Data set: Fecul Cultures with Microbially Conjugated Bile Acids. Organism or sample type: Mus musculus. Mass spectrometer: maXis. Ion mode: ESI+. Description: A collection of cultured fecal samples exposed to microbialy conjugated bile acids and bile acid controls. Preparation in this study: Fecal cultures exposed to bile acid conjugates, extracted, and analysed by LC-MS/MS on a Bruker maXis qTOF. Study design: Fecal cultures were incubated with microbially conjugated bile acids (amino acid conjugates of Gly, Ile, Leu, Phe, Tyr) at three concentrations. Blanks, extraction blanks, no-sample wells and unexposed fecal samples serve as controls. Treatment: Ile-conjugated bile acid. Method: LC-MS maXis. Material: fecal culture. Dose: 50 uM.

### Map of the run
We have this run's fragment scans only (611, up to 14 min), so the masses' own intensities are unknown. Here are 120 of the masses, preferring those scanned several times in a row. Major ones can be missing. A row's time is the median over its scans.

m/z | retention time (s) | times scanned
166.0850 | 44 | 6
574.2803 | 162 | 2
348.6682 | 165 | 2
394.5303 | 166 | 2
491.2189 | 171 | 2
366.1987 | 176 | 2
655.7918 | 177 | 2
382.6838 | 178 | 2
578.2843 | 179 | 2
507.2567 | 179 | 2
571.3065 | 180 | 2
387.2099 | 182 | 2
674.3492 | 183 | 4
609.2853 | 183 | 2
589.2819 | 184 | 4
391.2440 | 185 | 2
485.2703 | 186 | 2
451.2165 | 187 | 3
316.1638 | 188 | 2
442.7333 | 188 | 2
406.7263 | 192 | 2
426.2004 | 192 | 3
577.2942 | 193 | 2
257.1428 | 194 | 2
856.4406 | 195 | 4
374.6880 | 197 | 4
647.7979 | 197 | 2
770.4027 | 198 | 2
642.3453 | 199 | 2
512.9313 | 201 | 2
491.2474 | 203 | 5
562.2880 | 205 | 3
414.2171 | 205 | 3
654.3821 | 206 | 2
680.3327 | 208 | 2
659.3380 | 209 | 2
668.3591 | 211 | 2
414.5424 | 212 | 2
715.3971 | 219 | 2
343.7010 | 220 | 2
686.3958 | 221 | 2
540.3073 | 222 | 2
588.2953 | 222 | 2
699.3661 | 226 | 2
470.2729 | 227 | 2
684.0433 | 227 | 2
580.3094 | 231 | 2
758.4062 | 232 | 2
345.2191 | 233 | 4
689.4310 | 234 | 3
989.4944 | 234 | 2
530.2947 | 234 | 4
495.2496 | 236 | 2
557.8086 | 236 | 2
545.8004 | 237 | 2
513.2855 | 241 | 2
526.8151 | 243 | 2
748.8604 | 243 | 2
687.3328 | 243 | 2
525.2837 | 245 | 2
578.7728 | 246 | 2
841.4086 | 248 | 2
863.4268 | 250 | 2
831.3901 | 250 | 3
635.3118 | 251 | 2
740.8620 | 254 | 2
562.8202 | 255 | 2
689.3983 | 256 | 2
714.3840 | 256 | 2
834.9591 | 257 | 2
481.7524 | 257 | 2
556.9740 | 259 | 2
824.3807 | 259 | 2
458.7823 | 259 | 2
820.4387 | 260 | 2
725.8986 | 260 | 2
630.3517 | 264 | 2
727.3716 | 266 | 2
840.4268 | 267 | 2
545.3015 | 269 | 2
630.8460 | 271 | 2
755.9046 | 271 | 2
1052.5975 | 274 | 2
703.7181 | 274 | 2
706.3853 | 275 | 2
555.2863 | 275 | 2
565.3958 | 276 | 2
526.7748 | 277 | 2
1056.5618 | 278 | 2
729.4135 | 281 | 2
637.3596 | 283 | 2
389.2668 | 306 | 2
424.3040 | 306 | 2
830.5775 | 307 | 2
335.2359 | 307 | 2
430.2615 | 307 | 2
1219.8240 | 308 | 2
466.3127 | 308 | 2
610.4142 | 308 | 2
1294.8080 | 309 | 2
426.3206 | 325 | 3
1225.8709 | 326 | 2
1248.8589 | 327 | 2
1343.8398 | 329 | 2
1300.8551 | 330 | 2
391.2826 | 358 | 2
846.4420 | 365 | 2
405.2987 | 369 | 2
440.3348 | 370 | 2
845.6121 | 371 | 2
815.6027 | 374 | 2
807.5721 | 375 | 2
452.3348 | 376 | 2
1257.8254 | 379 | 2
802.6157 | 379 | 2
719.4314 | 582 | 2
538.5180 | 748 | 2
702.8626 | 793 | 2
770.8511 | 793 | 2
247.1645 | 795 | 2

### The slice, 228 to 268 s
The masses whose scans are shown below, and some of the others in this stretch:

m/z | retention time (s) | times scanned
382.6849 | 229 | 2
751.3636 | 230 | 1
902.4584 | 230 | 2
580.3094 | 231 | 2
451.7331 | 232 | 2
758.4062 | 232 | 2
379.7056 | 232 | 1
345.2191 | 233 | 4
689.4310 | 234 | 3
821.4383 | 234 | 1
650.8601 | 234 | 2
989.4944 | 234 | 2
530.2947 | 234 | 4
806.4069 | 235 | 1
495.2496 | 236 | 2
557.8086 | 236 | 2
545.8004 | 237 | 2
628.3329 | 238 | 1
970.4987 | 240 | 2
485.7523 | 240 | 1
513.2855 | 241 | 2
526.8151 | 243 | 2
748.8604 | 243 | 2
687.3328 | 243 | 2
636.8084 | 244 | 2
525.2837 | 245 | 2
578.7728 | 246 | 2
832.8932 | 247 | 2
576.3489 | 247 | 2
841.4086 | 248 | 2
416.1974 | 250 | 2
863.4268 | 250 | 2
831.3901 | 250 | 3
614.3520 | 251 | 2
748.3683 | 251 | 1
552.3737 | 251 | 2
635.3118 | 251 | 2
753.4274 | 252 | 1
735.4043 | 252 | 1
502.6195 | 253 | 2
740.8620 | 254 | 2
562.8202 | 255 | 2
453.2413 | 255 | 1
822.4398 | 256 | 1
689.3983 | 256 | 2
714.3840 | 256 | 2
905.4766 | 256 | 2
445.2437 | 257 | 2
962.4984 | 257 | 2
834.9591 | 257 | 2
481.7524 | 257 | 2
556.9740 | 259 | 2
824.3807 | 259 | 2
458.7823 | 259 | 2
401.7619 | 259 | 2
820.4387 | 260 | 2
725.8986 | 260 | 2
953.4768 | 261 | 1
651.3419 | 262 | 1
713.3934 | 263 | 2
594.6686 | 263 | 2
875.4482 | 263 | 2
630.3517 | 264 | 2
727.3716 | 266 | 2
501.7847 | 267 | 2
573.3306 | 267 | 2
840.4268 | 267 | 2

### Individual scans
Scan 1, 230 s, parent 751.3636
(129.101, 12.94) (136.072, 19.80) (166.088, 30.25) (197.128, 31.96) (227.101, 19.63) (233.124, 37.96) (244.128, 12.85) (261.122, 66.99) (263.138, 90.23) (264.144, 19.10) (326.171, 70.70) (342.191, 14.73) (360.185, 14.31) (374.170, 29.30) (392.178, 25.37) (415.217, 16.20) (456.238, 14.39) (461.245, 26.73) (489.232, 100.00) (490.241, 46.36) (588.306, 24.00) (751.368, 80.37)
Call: Likely CC(C)C(NC(=O)C1CCCN1C(=O)C(N)Cc1ccc(O)cc1)C(=O)NC(CCC(=O)O)C(=O)N1CCCC1C(=O)NC(Cc1ccccc1)C(=O)O or a close isomer (C38H50N6O10, [M+H]+).
Fragment ions: 129.101: C6H13N2O+ | 197.128: C10H17N2O2+ | 233.124: C8H17N4O4+ | 244.128: C10H18N3O4+ | 261.122: C14H17N2O3+ | 751.368: C38H51N6O10+ precursor

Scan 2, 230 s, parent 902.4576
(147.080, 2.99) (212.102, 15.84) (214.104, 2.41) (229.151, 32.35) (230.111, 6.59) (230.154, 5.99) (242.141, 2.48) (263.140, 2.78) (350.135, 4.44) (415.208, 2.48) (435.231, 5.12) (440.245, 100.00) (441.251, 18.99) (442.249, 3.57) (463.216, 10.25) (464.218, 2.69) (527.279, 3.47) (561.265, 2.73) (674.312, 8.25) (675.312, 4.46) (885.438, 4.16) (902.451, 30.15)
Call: Tentative composition C42H64N9O13+.
Fragment ions: 212.102: C9H14N3O3+ | 885.438: C42H61N8O13+ (loss of NH3) | 902.451: C42H64N9O13+ precursor

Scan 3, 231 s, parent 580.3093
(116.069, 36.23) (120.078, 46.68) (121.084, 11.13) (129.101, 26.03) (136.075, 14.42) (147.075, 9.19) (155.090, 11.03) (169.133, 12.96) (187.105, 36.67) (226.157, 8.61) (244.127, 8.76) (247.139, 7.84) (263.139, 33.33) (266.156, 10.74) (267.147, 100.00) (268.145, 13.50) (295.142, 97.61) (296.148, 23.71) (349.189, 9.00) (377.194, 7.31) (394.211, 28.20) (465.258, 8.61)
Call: Likely CC(NC(=O)C(NC(=O)C(Cc1ccccc1)NC(=O)C(N)Cc1ccccc1)C(C)C)C(=O)N1CCCC1C(=O)O or a close isomer (C31H41N5O6, [M+H]+). Likely class: Polypeptides.
Fragment ions: 116.069: C5H10NO2+ | 129.101: C6H13N2O+ | 136.075: C8H10NO+ | 147.075: C5H11N2O3+ | 155.090: C6H11N4O+ | 169.133: C9H17N2O+ | 187.105: C8H15N2O3+ | 226.157: C16H20N+ | 244.127: C10H18N3O4+ | 267.147: C17H19N2O+ | 295.142: C18H19N2O2+ | 349.189: C22H25N2O2+

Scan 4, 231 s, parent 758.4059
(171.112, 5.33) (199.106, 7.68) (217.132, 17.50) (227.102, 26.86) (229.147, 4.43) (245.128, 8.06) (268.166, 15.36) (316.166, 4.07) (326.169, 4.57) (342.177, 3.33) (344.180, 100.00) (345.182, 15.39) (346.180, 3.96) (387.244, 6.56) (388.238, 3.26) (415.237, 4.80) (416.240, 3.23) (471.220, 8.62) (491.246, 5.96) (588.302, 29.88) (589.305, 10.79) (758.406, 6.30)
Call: C37H56N7O10+; most likely C37H55N7O10 as [M+H]+. No structure assigned.
Possible structures for C37H55N7O10 [M+H]+ (probability): CC(NC(=O)C(N)C(C)C)C(=O)N1CCCC1C(=O)NC(Cc1ccccc1)C(=O)N1CCCC1C(=O)NC(CCC(=O)O)C(=O)NC(C(=O)O)C(C)C (in silico), p=22% | none of these, p=78%
Fragment ions: 171.112: C8H15N2O2+ | 199.106: C9H15N2O3+ | 217.132: C13H17N2O+ | 758.406: C37H56N7O10+ precursor

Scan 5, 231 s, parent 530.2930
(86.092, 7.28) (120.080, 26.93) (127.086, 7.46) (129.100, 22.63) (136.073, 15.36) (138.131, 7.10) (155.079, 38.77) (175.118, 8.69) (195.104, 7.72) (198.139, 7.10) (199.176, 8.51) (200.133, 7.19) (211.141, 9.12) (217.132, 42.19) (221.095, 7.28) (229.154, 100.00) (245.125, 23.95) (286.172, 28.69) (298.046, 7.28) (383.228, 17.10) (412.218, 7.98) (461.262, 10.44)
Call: [M+H]+ of C27H39N5O6; a weak lead is CCC(C)C(NC(=O)C1CCCN1C(=O)CNC(=O)C1CCCN1C(=O)C(N)Cc1ccccc1)C(=O)O or something close to it. A better scan would help confirm this.
Possible structures for C27H39N5O6 [M+H]+ (probability): CCC(C)C(NC(=O)C1CCCN1C(=O)CNC(=O)C1CCCN1C(=O)C(N)Cc1ccccc1)C(=O)O, p=33% | CC(C)CC(NC(=O)C1CCCN1C(=O)CNC(=O)C1CCCN1C(=O)C(N)Cc1ccccc1)C(=O)O (in silico), p=7% | CCC(C)C(NC(=O)C1CCCN1C(=O)C(Cc1ccccc1)NC(=O)C1CCCN1C(=O)CN)C(=O)O, p=3% | none of these, p=57%
Fragment ions: 120.080: C8H10N+ | 127.086: C6H11N2O+ | 129.100: C6H13N2O+ | 175.118: C6H15N4O2+ | 217.132: C13H17N2O+ | 221.095: C16H13O+ | 229.154: C11H21N2O3+ | 461.262: C25H37N2O6+ (loss of C2H3N3)

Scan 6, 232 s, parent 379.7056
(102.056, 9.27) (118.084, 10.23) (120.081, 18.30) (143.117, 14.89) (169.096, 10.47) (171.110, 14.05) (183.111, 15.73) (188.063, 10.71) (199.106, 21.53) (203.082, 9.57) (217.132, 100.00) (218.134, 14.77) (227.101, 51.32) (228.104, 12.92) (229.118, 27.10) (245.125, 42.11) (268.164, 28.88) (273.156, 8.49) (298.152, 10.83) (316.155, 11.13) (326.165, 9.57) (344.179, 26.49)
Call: By mass alone: 118.084 C5H12NO2+. No formula scored well. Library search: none.

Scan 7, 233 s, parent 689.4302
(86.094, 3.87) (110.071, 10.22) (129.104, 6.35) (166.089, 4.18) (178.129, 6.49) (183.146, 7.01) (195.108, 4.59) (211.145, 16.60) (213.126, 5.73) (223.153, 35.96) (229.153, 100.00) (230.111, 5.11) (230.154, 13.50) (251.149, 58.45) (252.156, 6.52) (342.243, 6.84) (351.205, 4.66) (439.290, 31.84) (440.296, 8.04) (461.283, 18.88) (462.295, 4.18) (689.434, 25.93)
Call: C34H57N8O7+; most likely C34H56N8O7 as [M+H]+. No structure assigned.
Possible structures for C34H56N8O7 [M+H]+ (probability): CC(C)CC(NC(=O)C1CCCN1C(=O)C(CC(C)C)NC(=O)C1CCCN1C(=O)C(CC(C)C)NC(=O)C(N)Cc1cnc[nH]1)C(=O)O, p=28% | none of these, p=72%
Fragment ions: 110.071: C5H8N3+ | 178.129: C5H16N5O2+ | 211.145: C16H19+ | 213.126: C15H17O+ | 689.434: C34H57N8O7+ precursor

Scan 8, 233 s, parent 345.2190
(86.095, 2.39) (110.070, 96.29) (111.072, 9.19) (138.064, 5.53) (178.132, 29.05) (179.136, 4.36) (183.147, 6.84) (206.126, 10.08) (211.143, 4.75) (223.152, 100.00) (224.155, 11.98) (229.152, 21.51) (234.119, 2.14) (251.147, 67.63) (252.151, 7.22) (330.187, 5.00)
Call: Reads as magnesium adduct ion (MgC13H34N2O5Na+).

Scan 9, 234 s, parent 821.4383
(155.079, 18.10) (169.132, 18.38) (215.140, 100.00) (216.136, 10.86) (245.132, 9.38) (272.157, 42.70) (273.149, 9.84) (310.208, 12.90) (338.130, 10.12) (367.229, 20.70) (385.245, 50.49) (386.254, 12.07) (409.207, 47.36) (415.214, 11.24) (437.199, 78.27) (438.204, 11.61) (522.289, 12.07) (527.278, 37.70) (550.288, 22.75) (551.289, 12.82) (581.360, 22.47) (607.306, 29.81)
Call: C38H61N8O12+; most likely C38H60N8O12 as [M+H]+. No structure assigned.
Possible structures for C38H60N8O12 [M+H]+ (probability): CC(C)CC(NC(=O)C(NC(=O)C1CCCN1C(=O)C(CCC(=O)O)NC(=O)C1CCC(=O)N1)C(C)C)C(=O)NCC(=O)N1CCCC1C(=O)NC(C(=O)O)C(C)C (in silico), p=20% | none of these, p=80%
Fragment ions: 169.132: C9H17N2O+ | 215.140: C15H19O+ | 216.136: C14H18NO+

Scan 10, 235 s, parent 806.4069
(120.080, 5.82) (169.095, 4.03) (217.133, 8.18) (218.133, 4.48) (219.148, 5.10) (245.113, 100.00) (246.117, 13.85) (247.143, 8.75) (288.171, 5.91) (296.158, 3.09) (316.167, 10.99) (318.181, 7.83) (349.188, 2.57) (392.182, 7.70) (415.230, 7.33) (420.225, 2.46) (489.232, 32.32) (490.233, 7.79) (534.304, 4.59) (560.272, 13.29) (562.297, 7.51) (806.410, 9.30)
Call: [M+H]+ of C41H55N7O10; a weak lead is CC(NC(=O)C(NC(=O)C(N)Cc1ccccc1)C(C)C)C(=O)N1CCCC1C(=O)NC(Cc1ccccc1)C(=O)N1CCCC1C(=O)NC(CCC(=O)O)C(=O)O or something close to it.
Fragment ions: 120.080: C8H10N+ | 169.095: C8H13N2O2+ | 217.133: C13H17N2O+ | 219.148: C13H19N2O+ | 247.143: C14H19N2O2+ | 806.410: C41H56N7O10+ precursor

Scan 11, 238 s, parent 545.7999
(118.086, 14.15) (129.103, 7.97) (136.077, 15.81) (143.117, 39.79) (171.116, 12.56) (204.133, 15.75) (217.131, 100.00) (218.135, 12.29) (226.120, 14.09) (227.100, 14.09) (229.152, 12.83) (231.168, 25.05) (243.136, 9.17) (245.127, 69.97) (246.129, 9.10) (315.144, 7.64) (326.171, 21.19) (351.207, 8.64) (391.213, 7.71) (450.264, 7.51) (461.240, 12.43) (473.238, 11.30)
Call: By mass alone: 118.086 C5H12NO2+. No formula scored well. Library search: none.

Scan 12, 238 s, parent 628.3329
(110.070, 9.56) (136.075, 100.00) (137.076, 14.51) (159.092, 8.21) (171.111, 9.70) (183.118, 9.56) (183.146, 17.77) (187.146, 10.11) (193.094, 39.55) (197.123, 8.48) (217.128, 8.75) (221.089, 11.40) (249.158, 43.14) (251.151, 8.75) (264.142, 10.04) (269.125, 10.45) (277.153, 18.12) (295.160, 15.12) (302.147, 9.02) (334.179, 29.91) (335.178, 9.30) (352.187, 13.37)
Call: Tentative composition C32H46N5O8+.
Possible structures for C32H45N5O8 [M+H]+ (probability): CC(C)CC(NC(=O)C(Cc1ccc(O)cc1)NC(=O)CNC(=O)C(CC(C)C)NC(=O)C(N)Cc1ccc(O)cc1)C(=O)O, p=20% | CCC(C)C(N)C(=O)NC(Cc1ccc(O)cc1)C(=O)NCC(=O)NC(Cc1ccc(O)cc1)C(=O)NC(C(=O)O)C(C)CC (in silico), p=3% | none of these, p=77%
Fragment ions: 110.070: C5H8N3+ | 136.075: C8H10NO+ | 171.111: C8H15N2O2+ | 187.146: C14H19+ | 197.123: C5H17N4O4+ | 217.128: C8H17N4O3+ | 249.158: C14H21N2O2+ | 334.179: C22H24NO2+

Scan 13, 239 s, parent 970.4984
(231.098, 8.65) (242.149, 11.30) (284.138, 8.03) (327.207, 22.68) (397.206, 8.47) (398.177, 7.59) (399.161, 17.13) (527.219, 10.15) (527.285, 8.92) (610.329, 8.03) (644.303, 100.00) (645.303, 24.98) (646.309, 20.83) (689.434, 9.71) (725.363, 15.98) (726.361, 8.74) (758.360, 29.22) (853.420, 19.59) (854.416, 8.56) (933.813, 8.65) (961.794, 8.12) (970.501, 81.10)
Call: Tentative composition C45H68N11O13+. This spectrum alone may not be enough to confirm it.
Fragment ions: 242.149: C11H20N3O3+ | 970.501: C45H68N11O13+ precursor

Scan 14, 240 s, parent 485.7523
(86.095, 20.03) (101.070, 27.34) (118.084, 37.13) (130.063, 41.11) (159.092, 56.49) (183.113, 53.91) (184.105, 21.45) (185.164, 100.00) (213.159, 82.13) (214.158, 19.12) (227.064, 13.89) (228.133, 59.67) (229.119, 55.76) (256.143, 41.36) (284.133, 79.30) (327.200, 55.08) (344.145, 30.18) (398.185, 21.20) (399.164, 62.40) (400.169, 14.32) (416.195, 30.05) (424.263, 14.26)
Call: By mass alone: 118.084 C5H12NO2+, 101.070 C4H9N2O+, 86.095 C5H12N+. No formula scored well. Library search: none.

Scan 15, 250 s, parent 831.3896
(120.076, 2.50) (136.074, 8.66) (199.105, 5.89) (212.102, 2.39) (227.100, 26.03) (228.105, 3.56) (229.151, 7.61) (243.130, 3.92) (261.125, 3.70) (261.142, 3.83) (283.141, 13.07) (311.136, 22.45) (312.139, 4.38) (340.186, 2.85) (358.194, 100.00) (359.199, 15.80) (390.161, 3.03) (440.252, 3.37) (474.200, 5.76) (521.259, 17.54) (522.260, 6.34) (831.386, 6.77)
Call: [M+H]+ of C43H54N6O11; a weak lead is CC(C)CC(NC(=O)C(CCC(=O)O)NC(=O)C1CCCN1C(=O)C(Cc1ccc(O)cc1)NC(=O)C(Cc1ccccc1)NC(=O)C(N)Cc1ccc(O)cc1)C(=O)O or something close to it.
Possible structures for C43H54N6O11 [M+H]+ (probability): CC(C)CC(NC(=O)C(CCC(=O)O)NC(=O)C1CCCN1C(=O)C(Cc1ccc(O)cc1)NC(=O)C(Cc1ccccc1)NC(=O)C(N)Cc1ccc(O)cc1)C(=O)O, p=38% | none of these, p=62%
Fragment ions: 136.074: C8H10NO+ | 199.105: C9H15N2O3+ | 831.386: C43H55N6O11+ precursor

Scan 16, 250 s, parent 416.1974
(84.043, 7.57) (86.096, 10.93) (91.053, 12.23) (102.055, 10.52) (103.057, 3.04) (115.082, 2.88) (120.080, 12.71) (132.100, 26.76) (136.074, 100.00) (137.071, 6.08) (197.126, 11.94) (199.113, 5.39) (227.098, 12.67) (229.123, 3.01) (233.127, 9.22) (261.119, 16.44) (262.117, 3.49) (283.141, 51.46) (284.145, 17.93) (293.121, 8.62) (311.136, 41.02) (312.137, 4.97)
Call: By mass alone: 120.080 C8H10N+, 102.055 C4H8NO2+, 86.096 C5H12N+. Formula candidates: C22H30N3O3S+ 0.26. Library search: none.

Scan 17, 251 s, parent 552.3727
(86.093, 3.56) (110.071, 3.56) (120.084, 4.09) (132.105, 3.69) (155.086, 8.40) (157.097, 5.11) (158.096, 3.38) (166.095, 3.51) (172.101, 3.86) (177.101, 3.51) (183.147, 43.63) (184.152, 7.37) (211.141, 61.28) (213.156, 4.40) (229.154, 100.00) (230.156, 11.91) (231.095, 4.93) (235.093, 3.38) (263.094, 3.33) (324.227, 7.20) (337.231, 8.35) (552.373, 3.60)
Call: C28H50N5O6+; most likely C28H49N5O6 as [M+H]+. No structure assigned.
Possible structures for C28H49N5O6 [M+H]+ (probability): CC(C)CC(N)C(=O)N1CCCC1C(=O)NC(CC(C)C)C(=O)N1CCCC1C(=O)NC(CC(C)C)C(=O)O, p=15% | CCC(C)C(N)C(=O)N1CCCC1C(=O)NC(C(=O)N1CCCC1C(=O)NC(C(=O)O)C(C)CC)C(C)CC (in silico), p=3% | none of these, p=82%
Fragment ions: 155.086: C12H11+ | 157.097: C7H13N2O2+ | 183.147: C10H19N2O+ | 229.154: C11H21N2O3+ | 231.095: C9H15N2O5+ | 324.227: C17H30N3O3+ | 552.373: C28H50N5O6+ precursor

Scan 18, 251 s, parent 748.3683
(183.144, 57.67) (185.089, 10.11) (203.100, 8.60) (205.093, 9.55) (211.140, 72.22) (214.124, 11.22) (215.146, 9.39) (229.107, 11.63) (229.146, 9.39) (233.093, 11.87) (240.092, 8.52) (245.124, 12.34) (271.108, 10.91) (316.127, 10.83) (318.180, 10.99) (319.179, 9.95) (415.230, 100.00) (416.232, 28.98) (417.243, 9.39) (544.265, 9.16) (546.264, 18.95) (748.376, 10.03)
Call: Tentative composition C35H54N7O9S+.
Possible structures for C35H53N7O9S [M+H]+ (probability): CSCCC(NC(=O)C(NC(=O)C(N)C(C)O)C(C)O)C(=O)N1CCCC1C(=O)NC(CC(C)C)C(=O)NC(Cc1c[nH]c2ccccc12)C(=O)O, p=35% | none of these, p=65%
Fragment ions: 205.093: C6H13N4O4+ | 229.146: C10H21N4S+

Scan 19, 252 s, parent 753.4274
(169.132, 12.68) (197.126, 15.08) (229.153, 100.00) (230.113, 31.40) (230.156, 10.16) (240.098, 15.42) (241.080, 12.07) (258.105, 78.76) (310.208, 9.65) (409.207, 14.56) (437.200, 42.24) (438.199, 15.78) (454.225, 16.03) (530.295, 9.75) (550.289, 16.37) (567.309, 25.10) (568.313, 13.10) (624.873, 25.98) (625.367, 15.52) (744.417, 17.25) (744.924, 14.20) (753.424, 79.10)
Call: No formula scored well. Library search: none.

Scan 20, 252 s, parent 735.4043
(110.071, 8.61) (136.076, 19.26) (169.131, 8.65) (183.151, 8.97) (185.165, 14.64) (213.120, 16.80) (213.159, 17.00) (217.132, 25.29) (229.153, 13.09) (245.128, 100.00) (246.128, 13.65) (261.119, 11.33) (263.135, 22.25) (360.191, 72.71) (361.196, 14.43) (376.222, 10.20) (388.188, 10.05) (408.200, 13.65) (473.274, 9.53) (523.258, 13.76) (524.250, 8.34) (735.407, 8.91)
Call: [M+H]+ of C39H54N6O8; a weak lead is CC(C)CC(N)C(=O)NC(C(=O)NC(Cc1ccc(O)cc1)C(=O)N1CCCC1C(=O)NC(Cc1ccccc1)C(=O)N1CCCC1C(=O)O)C(C)C or something close to it.
Possible structures for C39H54N6O8 [M+H]+ (probability): CC(C)CC(N)C(=O)NC(C(=O)NC(Cc1ccc(O)cc1)C(=O)N1CCCC1C(=O)NC(Cc1ccccc1)C(=O)N1CCCC1C(=O)O)C(C)C, p=38% | CCC(C)C(NC(=O)C(N)C(C)C)C(=O)NC(Cc1ccc(O)cc1)C(=O)N1CCCC1C(=O)NC(Cc1ccccc1)C(=O)N1CCCC1C(=O)O (in silico), p=3% | none of these, p=59%
Fragment ions: 110.071: C5H8N3+ | 136.076: C8H10NO+ | 185.165: C10H21N2O+ | 213.159: C11H21N2O2+ | 217.132: C13H17N2O+ | 229.153: C11H21N2O3+ | 246.128: C18H16N+ | 388.188: C25H26NO3+ | 523.258: C27H35N6O5+ | 524.250: C27H34N5O6+ | 735.407: C39H55N6O8+ precursor

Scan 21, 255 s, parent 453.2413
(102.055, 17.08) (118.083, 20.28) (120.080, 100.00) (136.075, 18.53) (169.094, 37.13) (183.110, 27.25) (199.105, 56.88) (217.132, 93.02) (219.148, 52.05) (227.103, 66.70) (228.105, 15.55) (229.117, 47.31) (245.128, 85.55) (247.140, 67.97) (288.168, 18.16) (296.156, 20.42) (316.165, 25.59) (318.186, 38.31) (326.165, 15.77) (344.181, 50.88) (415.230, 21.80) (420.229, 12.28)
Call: By mass alone: 102.055 C4H8NO2+. No formula scored well. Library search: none.

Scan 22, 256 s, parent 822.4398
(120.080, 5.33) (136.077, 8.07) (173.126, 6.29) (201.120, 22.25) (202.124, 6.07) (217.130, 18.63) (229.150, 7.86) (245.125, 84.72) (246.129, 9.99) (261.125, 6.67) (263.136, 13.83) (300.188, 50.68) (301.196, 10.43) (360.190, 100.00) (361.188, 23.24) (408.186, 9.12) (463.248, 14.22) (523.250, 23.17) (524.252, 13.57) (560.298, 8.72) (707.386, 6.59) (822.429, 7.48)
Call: C42H60N7O10+; most likely C42H59N7O10 as [M+H]+. No structure assigned.
Possible structures for C42H59N7O10 [M+H]+ (probability): CC(C)CC(NC(=O)C(N)CO)C(=O)NC(C(=O)NC(Cc1ccc(O)cc1)C(=O)N1CCCC1C(=O)NC(Cc1ccccc1)C(=O)N1CCCC1C(=O)O)C(C)C (in silico), p=11% | CCC(C)C(NC(=O)C(N)CO)C(=O)NC(C(=O)NC(Cc1ccc(O)cc1)C(=O)N1CCCC1C(=O)NC(Cc1ccccc1)C(=O)N1CCCC1C(=O)O)C(C)C (in silico), p=4% | none of these, p=85%
Fragment ions: 120.080: C8H10N+ | 173.126: C8H17N2O2+ | 245.125: C14H17N2O2+ | 261.125: C19H17O+ | 263.136: C14H19N2O3+ | 822.429: C42H60N7O10+ precursor

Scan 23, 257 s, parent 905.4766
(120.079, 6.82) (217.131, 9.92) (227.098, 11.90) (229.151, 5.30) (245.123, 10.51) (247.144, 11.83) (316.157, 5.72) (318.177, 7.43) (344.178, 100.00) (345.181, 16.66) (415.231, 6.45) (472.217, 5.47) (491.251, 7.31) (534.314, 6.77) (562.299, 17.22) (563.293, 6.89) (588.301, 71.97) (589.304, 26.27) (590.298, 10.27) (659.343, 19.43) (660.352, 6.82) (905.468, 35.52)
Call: [M+H]+ of C46H64N8O11; a weak lead is CC(NC(=O)C(NC(=O)C(N)Cc1ccccc1)C(C)C)C(=O)N1CCCC1C(=O)NC(Cc1ccccc1)C(=O)N1CCCC1C(=O)NC(CCC(=O)O)C(=O)NC(C(=O)O)C(C)C or something close to it.
Fragment ions: 120.079: C8H10N+ | 217.131: C13H17N2O+ | 905.468: C46H65N8O11+ precursor

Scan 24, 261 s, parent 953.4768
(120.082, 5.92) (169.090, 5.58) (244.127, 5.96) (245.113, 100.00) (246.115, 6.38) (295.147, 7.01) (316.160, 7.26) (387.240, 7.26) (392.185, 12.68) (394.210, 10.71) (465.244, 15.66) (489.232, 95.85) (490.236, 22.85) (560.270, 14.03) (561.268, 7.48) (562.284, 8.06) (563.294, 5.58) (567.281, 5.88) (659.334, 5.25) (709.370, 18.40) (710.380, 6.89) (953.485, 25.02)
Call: Tentative composition C50H65N8O11+.
Possible structures for C50H64N8O11 [M+H]+ (probability): CC(NC(=O)C(NC(=O)C(Cc1ccccc1)NC(=O)C(N)Cc1ccccc1)C(C)C)C(=O)N1CCCC1C(=O)NC(Cc1ccccc1)C(=O)N1CCCC1C(=O)NC(CCC(=O)O)C(=O)O (in silico), p=12% | none of these, p=88%

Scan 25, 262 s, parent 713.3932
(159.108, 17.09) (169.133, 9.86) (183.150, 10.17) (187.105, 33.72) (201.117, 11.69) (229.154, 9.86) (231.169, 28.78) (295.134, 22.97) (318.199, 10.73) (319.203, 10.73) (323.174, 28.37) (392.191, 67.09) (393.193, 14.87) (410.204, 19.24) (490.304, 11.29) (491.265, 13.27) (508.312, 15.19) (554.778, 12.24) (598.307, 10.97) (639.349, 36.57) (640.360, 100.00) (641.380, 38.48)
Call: No formula scored well. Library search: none.

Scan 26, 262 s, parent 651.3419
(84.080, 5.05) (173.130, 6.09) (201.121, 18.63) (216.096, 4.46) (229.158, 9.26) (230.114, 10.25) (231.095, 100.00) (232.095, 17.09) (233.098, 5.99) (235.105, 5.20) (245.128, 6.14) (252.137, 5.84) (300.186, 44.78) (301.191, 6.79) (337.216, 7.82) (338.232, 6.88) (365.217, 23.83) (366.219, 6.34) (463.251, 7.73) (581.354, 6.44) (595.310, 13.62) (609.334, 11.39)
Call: Losses from the precursor: C2H2O to 609.334. By mass alone: 84.080 C5H10N+. No formula scored well. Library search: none.

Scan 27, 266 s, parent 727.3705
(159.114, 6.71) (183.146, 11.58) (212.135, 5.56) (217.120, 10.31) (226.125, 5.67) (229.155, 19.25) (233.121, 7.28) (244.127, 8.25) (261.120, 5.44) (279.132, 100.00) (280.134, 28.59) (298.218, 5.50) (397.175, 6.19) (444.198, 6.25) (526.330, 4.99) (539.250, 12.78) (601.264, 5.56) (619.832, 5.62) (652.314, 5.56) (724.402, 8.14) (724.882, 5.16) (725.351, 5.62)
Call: No formula scored well. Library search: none.

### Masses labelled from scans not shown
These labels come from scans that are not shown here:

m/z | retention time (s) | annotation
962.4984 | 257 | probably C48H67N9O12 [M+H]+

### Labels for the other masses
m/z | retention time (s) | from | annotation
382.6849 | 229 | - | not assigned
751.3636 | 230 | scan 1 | likely CC(C)C(NC(=O)C1CCCN1C(=O)C(N)Cc1ccc(O)cc1)C(=O)NC(CCC(=O)O)C(=O)N1CCCC1C(=O)NC(Cc1ccccc1)C(=O)O or an isomer, C38H50N6O10 [M+H]+
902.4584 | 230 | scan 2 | tentatively C42H64N9O13+
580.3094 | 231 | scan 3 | likely CC(NC(=O)C(NC(=O)C(Cc1ccccc1)NC(=O)C(N)Cc1ccccc1)C(C)C)C(=O)N1CCCC1C(=O)O or an isomer, C31H41N5O6 [M+H]+
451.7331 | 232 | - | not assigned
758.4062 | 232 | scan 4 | probably C37H55N7O10 [M+H]+
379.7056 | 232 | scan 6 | not assigned
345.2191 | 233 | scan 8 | probably a magnesium adduct ion
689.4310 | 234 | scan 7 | probably C34H56N8O7 [M+H]+
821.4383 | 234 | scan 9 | probably C38H60N8O12 [M+H]+
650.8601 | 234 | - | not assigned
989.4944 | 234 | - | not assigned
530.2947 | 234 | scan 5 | tentatively CCC(C)C(NC(=O)C1CCCN1C(=O)CNC(=O)C1CCCN1C(=O)C(N)Cc1ccccc1)C(=O)O or an isomer, C27H39N5O6 [M+H]+
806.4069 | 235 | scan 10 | tentatively CC(NC(=O)C(NC(=O)C(N)Cc1ccccc1)C(C)C)C(=O)N1CCCC1C(=O)NC(Cc1ccccc1)C(=O)N1CCCC1C(=O)NC(CCC(=O)O)C(=O)O or an isomer, C41H55N7O10 [M+H]+
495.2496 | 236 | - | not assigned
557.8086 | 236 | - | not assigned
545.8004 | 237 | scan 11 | not assigned
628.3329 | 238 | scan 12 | tentatively C32H46N5O8+
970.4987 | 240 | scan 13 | tentatively C45H68N11O13+
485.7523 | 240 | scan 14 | not assigned
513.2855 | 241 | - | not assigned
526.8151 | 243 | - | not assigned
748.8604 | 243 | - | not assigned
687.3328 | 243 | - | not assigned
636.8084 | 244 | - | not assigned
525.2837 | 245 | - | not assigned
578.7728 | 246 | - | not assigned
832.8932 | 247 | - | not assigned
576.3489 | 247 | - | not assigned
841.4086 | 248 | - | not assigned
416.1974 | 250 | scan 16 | not assigned
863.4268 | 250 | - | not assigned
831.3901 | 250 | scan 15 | tentatively CC(C)CC(NC(=O)C(CCC(=O)O)NC(=O)C1CCCN1C(=O)C(Cc1ccc(O)cc1)NC(=O)C(Cc1ccccc1)NC(=O)C(N)Cc1ccc(O)cc1)C(=O)O or an isomer, C43H54N6O11 [M+H]+
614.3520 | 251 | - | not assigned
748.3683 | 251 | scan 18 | tentatively C35H54N7O9S+
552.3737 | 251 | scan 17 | probably C28H49N5O6 [M+H]+
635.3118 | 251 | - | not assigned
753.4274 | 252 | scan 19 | not assigned
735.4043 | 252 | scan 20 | tentatively CC(C)CC(N)C(=O)NC(C(=O)NC(Cc1ccc(O)cc1)C(=O)N1CCCC1C(=O)NC(Cc1ccccc1)C(=O)N1CCCC1C(=O)O)C(C)C or an isomer, C39H54N6O8 [M+H]+
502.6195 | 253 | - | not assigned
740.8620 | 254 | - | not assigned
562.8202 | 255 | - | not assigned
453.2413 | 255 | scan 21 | not assigned
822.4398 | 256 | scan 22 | probably C42H59N7O10 [M+H]+
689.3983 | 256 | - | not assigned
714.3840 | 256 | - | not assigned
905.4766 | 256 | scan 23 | tentatively CC(NC(=O)C(NC(=O)C(N)Cc1ccccc1)C(C)C)C(=O)N1CCCC1C(=O)NC(Cc1ccccc1)C(=O)N1CCCC1C(=O)NC(CCC(=O)O)C(=O)NC(C(=O)O)C(C)C or an isomer, C46H64N8O11 [M+H]+
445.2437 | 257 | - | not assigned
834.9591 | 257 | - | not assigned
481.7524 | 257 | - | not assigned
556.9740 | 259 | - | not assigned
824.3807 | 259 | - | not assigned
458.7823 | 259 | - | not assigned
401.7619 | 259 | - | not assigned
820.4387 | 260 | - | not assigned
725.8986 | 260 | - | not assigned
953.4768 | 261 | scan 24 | tentatively C50H65N8O11+
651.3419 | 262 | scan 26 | not assigned
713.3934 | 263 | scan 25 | not assigned
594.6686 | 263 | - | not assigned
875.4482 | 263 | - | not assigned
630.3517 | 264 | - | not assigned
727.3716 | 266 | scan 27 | not assigned
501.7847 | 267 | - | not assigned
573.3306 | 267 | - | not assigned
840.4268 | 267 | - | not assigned